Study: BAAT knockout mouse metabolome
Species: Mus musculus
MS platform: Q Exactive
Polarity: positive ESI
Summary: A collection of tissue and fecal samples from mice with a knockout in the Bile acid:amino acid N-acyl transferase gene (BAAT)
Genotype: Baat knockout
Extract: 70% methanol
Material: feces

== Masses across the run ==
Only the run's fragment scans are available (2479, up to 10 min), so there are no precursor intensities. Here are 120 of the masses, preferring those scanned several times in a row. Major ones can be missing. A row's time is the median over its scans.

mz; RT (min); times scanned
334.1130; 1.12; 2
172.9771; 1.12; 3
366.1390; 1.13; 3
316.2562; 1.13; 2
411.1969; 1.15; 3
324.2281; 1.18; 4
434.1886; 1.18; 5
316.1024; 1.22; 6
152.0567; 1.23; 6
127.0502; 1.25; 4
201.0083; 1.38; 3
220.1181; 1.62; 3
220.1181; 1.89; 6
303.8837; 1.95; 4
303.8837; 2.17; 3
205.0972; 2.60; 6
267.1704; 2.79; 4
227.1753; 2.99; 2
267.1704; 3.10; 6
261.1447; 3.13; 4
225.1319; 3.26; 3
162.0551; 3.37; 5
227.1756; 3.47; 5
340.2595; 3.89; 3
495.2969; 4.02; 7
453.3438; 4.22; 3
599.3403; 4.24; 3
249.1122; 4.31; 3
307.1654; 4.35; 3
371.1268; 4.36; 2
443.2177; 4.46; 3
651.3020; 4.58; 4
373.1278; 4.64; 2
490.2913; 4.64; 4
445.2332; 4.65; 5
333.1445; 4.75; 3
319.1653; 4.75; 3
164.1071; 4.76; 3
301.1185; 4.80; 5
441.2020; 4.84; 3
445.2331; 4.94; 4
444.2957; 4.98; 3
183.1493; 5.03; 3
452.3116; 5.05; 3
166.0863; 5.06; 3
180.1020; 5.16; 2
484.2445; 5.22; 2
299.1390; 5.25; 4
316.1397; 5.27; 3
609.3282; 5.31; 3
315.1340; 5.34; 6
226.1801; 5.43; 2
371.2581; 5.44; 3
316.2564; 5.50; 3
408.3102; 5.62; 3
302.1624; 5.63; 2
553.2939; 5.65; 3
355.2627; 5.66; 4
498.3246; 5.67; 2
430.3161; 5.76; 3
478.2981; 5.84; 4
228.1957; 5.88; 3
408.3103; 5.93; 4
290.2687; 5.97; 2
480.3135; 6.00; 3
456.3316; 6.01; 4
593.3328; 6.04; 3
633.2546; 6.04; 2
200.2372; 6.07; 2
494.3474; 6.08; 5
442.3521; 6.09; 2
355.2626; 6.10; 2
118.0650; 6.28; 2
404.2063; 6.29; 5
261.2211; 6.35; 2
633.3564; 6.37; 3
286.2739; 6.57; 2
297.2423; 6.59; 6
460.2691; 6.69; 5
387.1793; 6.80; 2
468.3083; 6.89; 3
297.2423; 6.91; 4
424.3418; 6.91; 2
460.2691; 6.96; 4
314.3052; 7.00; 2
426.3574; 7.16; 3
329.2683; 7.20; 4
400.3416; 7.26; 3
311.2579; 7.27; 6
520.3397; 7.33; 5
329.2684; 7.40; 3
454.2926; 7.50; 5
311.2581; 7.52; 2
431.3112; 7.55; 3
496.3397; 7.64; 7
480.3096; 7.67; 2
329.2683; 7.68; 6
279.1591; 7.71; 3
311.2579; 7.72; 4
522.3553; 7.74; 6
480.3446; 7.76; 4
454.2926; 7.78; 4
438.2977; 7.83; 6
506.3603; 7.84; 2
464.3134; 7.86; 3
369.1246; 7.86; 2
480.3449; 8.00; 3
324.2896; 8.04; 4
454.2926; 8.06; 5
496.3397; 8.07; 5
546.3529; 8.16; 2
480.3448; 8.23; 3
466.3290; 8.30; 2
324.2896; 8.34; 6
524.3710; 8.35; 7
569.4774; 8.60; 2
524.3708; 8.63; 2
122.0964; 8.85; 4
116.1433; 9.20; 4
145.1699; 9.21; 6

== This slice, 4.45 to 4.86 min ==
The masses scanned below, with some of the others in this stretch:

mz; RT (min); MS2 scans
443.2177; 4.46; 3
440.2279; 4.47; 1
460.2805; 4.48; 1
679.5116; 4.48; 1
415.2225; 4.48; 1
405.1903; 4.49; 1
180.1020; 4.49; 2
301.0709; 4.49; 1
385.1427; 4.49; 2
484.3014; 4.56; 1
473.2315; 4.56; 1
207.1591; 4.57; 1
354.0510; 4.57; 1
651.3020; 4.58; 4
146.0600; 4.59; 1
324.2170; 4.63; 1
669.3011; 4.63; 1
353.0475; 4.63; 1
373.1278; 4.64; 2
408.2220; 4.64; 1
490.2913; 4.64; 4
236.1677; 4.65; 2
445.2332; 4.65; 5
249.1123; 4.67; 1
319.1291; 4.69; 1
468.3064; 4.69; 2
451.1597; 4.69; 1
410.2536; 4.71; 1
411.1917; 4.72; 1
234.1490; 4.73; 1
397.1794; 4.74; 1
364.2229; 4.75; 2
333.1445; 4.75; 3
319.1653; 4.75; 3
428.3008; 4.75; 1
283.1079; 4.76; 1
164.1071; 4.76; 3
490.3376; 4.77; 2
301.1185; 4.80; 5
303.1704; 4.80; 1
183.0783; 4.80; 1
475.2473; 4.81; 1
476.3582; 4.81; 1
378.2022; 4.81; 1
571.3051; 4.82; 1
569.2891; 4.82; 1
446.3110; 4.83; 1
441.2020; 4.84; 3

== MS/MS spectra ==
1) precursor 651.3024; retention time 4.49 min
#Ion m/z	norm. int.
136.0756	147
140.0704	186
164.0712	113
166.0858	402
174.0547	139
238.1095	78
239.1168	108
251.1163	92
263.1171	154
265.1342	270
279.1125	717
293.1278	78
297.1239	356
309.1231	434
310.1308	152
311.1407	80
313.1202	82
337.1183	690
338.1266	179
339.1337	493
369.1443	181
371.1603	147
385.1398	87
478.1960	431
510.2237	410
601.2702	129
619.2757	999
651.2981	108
Mass differences fit CH4O to 619.2757. Fragments: 619.2757 C33H39N4O8+, 279.1125 C17H15N2O2+. C34H43N4O9+; most likely C34H42N4O9 as [M+H]+. No structure assigned.
Ranked candidates for C34H42N4O9 [M+H]+:
- COC(=O)C1C(=O)c2c([nH]c(CC3NC(=O)C(C)=C3CCO)c2C)C1c1[nH]c(CC2NC(=O)C(CCO)=C2C)c(C)c1CCC(=O)O (in silico), p=6%
- COC(=O)C1C(=O)c2c([nH]c(Cc3[nH]c(C=O)c(C)c3CCO)c2C)C1c1[nH]c(CC2NC(=O)C(CO)C2C)c(C)c1CCC(=O)O (in silico), p=4%
- other, p=90%

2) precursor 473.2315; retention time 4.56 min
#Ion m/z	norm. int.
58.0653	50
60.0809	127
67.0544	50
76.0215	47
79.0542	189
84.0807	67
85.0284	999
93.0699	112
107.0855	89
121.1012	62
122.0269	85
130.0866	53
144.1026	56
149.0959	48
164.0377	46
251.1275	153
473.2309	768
Fragments: 251.1275 C14H19O4+, 85.0284 C4H5O2+, 79.0542 C6H7+, 60.0809 C3H10N+. Best ion formula, uncertain: C22H37N2O7S+.
Ranked candidates for C22H36N2O7S [M+H]+:
- CCC=CCC=CC(CC(=O)OC(CC(=O)[O-])C[N+](C)(C)C)SCC(NC(C)=O)C(=O)O (in silico), p=13%
- other, p=87%

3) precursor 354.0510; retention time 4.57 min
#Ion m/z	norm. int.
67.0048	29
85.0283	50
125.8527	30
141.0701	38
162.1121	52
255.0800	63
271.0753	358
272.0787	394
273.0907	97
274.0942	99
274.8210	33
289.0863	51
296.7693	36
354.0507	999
Mass differences fit SO3 to 274.0942. Low-mass fragments fit 141.0701 C11H9+, 85.0283 C4H5O2+. No formula scored well. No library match.

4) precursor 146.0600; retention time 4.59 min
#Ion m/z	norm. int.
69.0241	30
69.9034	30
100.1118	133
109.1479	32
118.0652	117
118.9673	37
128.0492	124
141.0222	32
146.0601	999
Mass differences fit H2O to 128.0492, CO to 118.0652. Peaks explained: 128.0492 C9H6N+, 118.0652 C8H8N+. Ion formula C9H8NO+; adduct and structure open.

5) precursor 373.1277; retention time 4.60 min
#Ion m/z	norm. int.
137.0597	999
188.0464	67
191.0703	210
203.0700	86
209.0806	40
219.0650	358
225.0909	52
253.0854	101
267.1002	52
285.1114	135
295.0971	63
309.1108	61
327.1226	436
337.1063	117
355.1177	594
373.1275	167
Peaks explained: 355.1177 C20H19O6+, 327.1226 C19H19O5+, 285.1114 C17H17O4+, 219.0650 C12H11O4+, 191.0703 C11H11O3+, 137.0597 C8H9O2+. Ion formula C20H21O7+; adduct and structure open.

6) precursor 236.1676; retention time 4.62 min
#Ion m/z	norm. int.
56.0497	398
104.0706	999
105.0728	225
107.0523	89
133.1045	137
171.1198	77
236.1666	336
Ranked ion formulas (unconfirmed): C11H26NO2S+, score 0.88. Top candidate: [M+H]+ of C11H25NO2S. If C11H26NO2S+: assigned ions: 104.0706 C4H10NO2+, 56.0497 C3H6N+. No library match.

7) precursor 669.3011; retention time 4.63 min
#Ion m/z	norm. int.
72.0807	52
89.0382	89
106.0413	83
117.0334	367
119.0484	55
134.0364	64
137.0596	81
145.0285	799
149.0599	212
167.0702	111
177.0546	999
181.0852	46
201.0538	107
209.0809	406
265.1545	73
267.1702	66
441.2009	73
Assigned ions: 209.0809 C11H13O4+, 177.0546 C10H9O3+, 145.0285 C9H5O2+. Best ion formula, uncertain: C35H45N2O11+.

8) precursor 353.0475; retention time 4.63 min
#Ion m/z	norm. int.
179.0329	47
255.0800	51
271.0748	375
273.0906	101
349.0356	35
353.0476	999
Mass differences fit SO3 to 273.0906. Fragments: 273.0906 C19H13O2+, 271.0748 C19H11O2+, 255.0800 C19H11O+, 179.0329 C9H7O4+. Best ion formula, uncertain: C19H13O5S+.
Ranked candidates for C19H12O5S [M+H]+:
- 2-(3-oxoxanthen-9-yl)benzenesulfonic acid, O=c1ccc2c(-c3ccccc3S(=O)(=O)O)c3ccccc3oc-2c1, p=13%
- O=S1(=O)OC2(c3ccccc3Oc3cc(O)ccc32)c2ccccc21 (in silico), p=11%
- other, p=76%

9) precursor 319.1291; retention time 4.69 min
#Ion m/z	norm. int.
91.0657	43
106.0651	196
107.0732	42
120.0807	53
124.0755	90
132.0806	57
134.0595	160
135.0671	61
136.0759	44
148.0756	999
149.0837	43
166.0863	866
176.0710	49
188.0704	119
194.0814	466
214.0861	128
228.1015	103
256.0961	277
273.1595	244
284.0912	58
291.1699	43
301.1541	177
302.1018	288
Fragment formulas: 302.1018 C16H16NO5+, 256.0961 C15H14NO3+, 194.0814 C10H12NO3+, 166.0863 C9H12NO2+, 148.0756 C9H10NO+, 106.0651 C7H8N+. Best ion formula, uncertain: C16H19N2O5+.

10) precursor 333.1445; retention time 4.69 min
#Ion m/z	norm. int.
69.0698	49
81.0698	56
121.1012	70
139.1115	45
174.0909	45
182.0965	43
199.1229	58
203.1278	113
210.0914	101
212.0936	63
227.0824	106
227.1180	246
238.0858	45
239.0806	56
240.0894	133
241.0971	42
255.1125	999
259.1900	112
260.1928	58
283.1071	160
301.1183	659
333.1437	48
Mass differences fit CH4O to 301.1183. C17H21N2O5+; most likely C17H20N2O5 as [M+H]+. No structure assigned. This scan alone may not settle the call.

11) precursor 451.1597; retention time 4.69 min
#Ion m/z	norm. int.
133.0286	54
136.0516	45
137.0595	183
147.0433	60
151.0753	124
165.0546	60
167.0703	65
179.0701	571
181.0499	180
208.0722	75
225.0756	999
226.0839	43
Assigned ions: 225.0756 C11H13O5+, 181.0499 C9H9O4+, 179.0701 C10H11O3+, 137.0595 C8H9O2+. C22H27O10+; most likely C22H26O10 as [M+H]+. No structure assigned.
Ranked candidates for C22H26O10 [M+H]+:
- COc1cc(C(=O)C(CO)Oc2c(OC)cc(C(=O)CCO)cc2OC)cc(OC)c1O (in silico), p=12%
- COc1cc(C(=O)CC(O)Oc2c(OC)cc(C(=O)CCO)cc2OC)cc(OC)c1O, p=3%
- other, p=85%

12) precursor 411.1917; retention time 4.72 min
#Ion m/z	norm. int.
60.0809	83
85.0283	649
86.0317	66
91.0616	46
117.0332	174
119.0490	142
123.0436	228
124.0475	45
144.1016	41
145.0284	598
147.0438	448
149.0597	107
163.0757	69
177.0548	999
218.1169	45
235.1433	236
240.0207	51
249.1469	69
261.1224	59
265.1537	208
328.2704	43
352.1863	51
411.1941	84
Assigned ions: 177.0548 C10H9O3+, 85.0283 C4H5O2+. Likely COc1cc(C=CC(=O)NCCCCNC(=O)C=Cc2ccc(O)cc2)ccc1O (C23H26N2O5, [M+H]+).
Ranked candidates for C23H26N2O5 [M+H]+:
- COc1cc(C=CC(=O)NCCCCNC(=O)C=Cc2ccc(O)cc2)ccc1O, p=70%
- Coumaroyl feruloylputrescine, COc1cc(C=CC(=O)N(CCCCN)C(=O)C=Cc2ccc(O)cc2)ccc1O, p=4%
- other, p=26%

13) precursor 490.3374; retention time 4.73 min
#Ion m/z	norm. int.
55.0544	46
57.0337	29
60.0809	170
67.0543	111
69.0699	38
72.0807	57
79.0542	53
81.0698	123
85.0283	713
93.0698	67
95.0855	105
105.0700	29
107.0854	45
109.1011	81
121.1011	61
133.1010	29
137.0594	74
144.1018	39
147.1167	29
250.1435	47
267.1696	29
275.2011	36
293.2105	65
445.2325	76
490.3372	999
Peaks explained: 85.0283 C4H5O2+, 81.0698 C6H9+, 60.0809 C3H10N+. Tentatively the lipid CAR 18:1;O4 (C25H47NO8, [M+H]+).

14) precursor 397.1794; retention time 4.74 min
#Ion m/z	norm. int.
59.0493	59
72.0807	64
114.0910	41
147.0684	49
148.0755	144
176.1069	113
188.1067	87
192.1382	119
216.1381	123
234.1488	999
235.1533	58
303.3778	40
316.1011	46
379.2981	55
Fragment formulas: 234.1488 C14H20NO2+, 216.1381 C14H18NO+, 192.1382 C12H18NO+, 188.1067 C12H14NO+, 176.1069 C11H14NO+, 148.0755 C9H10NO+. Best ion formula, uncertain: C19H29N2O5S+.

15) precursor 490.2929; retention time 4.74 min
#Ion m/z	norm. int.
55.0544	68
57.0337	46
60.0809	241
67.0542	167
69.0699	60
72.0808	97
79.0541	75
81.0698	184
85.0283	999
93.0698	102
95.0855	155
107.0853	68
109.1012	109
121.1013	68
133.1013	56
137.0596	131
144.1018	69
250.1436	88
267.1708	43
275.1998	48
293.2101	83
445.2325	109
Ranked ion formulas (unconfirmed): C24H45NO7P+, score 0.80. Top candidate: [M+H]+ of C24H44NO7P. If C24H45NO7P+: assigned ions: 85.0283 C4H5O2+, 81.0698 C6H9+, 60.0809 C3H10N+. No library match.

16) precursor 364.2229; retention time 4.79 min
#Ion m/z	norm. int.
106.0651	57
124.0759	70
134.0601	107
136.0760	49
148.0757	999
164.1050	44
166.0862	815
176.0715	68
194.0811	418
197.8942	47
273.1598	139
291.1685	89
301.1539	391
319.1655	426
Mass differences fit C2H7N to 319.1655, C3H9NO2 to 273.1598. C19H30N3O4+; most likely C19H29N3O4 as [M+H]+. No structure assigned. This scan alone may not settle the call.
Ranked candidates for C19H29N3O4 [M+H]+:
- COC(=O)C(CC(C)C)NC(=O)C(Cc1ccccc1)NC(=O)C(C)N (in silico), p=13%
- other, p=87%

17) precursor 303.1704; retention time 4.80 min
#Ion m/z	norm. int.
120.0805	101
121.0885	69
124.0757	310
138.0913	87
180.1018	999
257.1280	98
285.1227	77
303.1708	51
Assigned product ions: 180.1018 C10H14NO2+, 124.0757 C7H10NO+, 120.0805 C8H10N+. Best ion formula, uncertain: C17H23N2O3+.

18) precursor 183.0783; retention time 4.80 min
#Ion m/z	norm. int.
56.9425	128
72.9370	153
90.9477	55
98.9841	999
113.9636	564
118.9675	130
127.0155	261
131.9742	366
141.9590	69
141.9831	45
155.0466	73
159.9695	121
Mass differences fit C4H8 to 127.0155. Ion formula C6H16O4P+; adduct and structure open. This scan alone may not settle the call. Much of the strong signal is not assigned to this ion.

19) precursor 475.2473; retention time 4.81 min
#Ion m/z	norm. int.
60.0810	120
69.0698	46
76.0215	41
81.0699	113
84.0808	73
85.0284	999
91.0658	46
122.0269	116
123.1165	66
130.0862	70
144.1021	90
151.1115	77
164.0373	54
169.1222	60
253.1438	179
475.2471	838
Fragments: 253.1438 C14H21O4+, 122.0269 C3H8NO2S+, 85.0284 C4H5O2+, 60.0810 C3H10N+. Best ion formula, uncertain: C22H39N2O7S+.

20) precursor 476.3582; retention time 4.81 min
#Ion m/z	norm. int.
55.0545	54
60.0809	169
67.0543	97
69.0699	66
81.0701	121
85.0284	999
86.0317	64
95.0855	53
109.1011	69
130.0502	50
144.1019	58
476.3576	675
Assigned ions: 85.0284 C4H5O2+, 81.0701 C6H9+, 60.0809 C3H10N+. Tentatively the lipid CAR 18:0;O3 (C25H49NO7, [M+H]+).

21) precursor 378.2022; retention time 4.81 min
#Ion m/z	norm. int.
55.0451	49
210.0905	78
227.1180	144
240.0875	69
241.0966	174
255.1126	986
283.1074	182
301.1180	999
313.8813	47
Fragment formulas: 301.1180 C16H17N2O4+, 283.1074 C16H15N2O3+, 227.1180 C14H15N2O+. Best ion formula, uncertain: C19H28N3O5+.

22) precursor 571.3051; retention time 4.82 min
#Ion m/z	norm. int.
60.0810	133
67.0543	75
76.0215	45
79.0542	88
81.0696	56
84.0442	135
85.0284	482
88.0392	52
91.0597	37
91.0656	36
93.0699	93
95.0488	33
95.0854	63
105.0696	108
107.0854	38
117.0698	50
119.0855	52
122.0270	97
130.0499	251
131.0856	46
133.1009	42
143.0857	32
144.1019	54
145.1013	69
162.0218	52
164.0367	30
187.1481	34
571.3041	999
Best ion formula, uncertain: C28H47N2O8S+. Another ion of the same compound would help confirm this.

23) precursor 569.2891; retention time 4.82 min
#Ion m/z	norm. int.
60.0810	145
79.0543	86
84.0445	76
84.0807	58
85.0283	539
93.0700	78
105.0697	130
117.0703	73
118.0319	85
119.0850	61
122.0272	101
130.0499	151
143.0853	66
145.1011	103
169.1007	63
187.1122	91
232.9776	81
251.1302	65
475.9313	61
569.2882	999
Best ion formula, uncertain: C26H46N2NaO8S+. Another ion of the same compound would help confirm this.

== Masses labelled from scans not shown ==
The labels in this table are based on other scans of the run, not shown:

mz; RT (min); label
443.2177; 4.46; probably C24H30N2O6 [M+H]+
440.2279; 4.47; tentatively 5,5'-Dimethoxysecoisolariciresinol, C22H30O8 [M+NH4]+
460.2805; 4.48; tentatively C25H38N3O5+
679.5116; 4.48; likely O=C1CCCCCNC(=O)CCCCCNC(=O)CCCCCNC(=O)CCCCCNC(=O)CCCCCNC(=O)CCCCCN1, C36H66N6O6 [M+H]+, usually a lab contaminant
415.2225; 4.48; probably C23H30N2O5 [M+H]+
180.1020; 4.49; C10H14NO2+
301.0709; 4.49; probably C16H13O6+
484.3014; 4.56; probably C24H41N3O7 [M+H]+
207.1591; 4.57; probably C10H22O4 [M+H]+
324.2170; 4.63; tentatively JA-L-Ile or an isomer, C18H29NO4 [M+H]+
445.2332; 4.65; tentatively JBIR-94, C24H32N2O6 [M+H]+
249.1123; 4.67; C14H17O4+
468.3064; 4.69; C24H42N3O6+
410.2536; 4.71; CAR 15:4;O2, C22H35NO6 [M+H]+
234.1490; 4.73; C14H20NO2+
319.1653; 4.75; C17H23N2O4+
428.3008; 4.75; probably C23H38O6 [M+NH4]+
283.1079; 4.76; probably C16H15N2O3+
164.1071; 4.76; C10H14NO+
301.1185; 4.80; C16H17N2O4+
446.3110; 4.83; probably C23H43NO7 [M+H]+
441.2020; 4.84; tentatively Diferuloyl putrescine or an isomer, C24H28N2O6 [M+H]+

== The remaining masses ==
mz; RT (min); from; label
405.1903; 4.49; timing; probably [M+H-H2O]+ of the molecule that gives 440.2279 (tentatively 5,5'-Dimethoxysecoisolariciresinol)
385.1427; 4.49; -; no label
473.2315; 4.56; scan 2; tentatively C22H37N2O7S+
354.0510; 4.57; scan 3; no label
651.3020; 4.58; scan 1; probably C34H42N4O9 [M+H]+
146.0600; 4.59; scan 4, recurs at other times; probably C9H8NO+ (perhaps background, or a peak's tail)
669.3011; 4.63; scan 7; tentatively C35H45N2O11+
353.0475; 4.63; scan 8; tentatively C19H13O5S+
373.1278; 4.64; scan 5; C20H21O7+
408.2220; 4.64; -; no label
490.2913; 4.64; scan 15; no label
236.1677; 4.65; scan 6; no label
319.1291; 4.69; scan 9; tentatively C16H19N2O5+
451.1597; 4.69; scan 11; probably C22H26O10 [M+H]+
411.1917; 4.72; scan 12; likely COc1cc(C=CC(=O)NCCCCNC(=O)C=Cc2ccc(O)cc2)ccc1O, C23H26N2O5 [M+H]+
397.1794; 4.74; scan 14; tentatively C19H29N2O5S+
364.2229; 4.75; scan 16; probably C19H29N3O4 [M+H]+
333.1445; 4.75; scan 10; probably C17H20N2O5 [M+H]+
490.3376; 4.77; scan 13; tentatively CAR 18:1;O4, C25H47NO8 [M+H]+
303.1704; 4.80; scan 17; tentatively C17H23N2O3+
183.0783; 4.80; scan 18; probably C6H16O4P+ (the spectrum may be mixed)
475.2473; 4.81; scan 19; tentatively C22H39N2O7S+
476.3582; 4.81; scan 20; tentatively CAR 18:0;O3, C25H49NO7 [M+H]+
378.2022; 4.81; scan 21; tentatively C19H28N3O5+
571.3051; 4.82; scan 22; tentatively C28H47N2O8S+
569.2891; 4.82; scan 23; tentatively C26H46N2NaO8S+

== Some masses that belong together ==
- At 4.47 min, 2 masses probably come from one molecule, tentatively 5,5'-Dimethoxysecoisolariciresinol (C22H30O8): 440.2279 [M+NH4]+ and 405.1903 [M+H-H2O]+.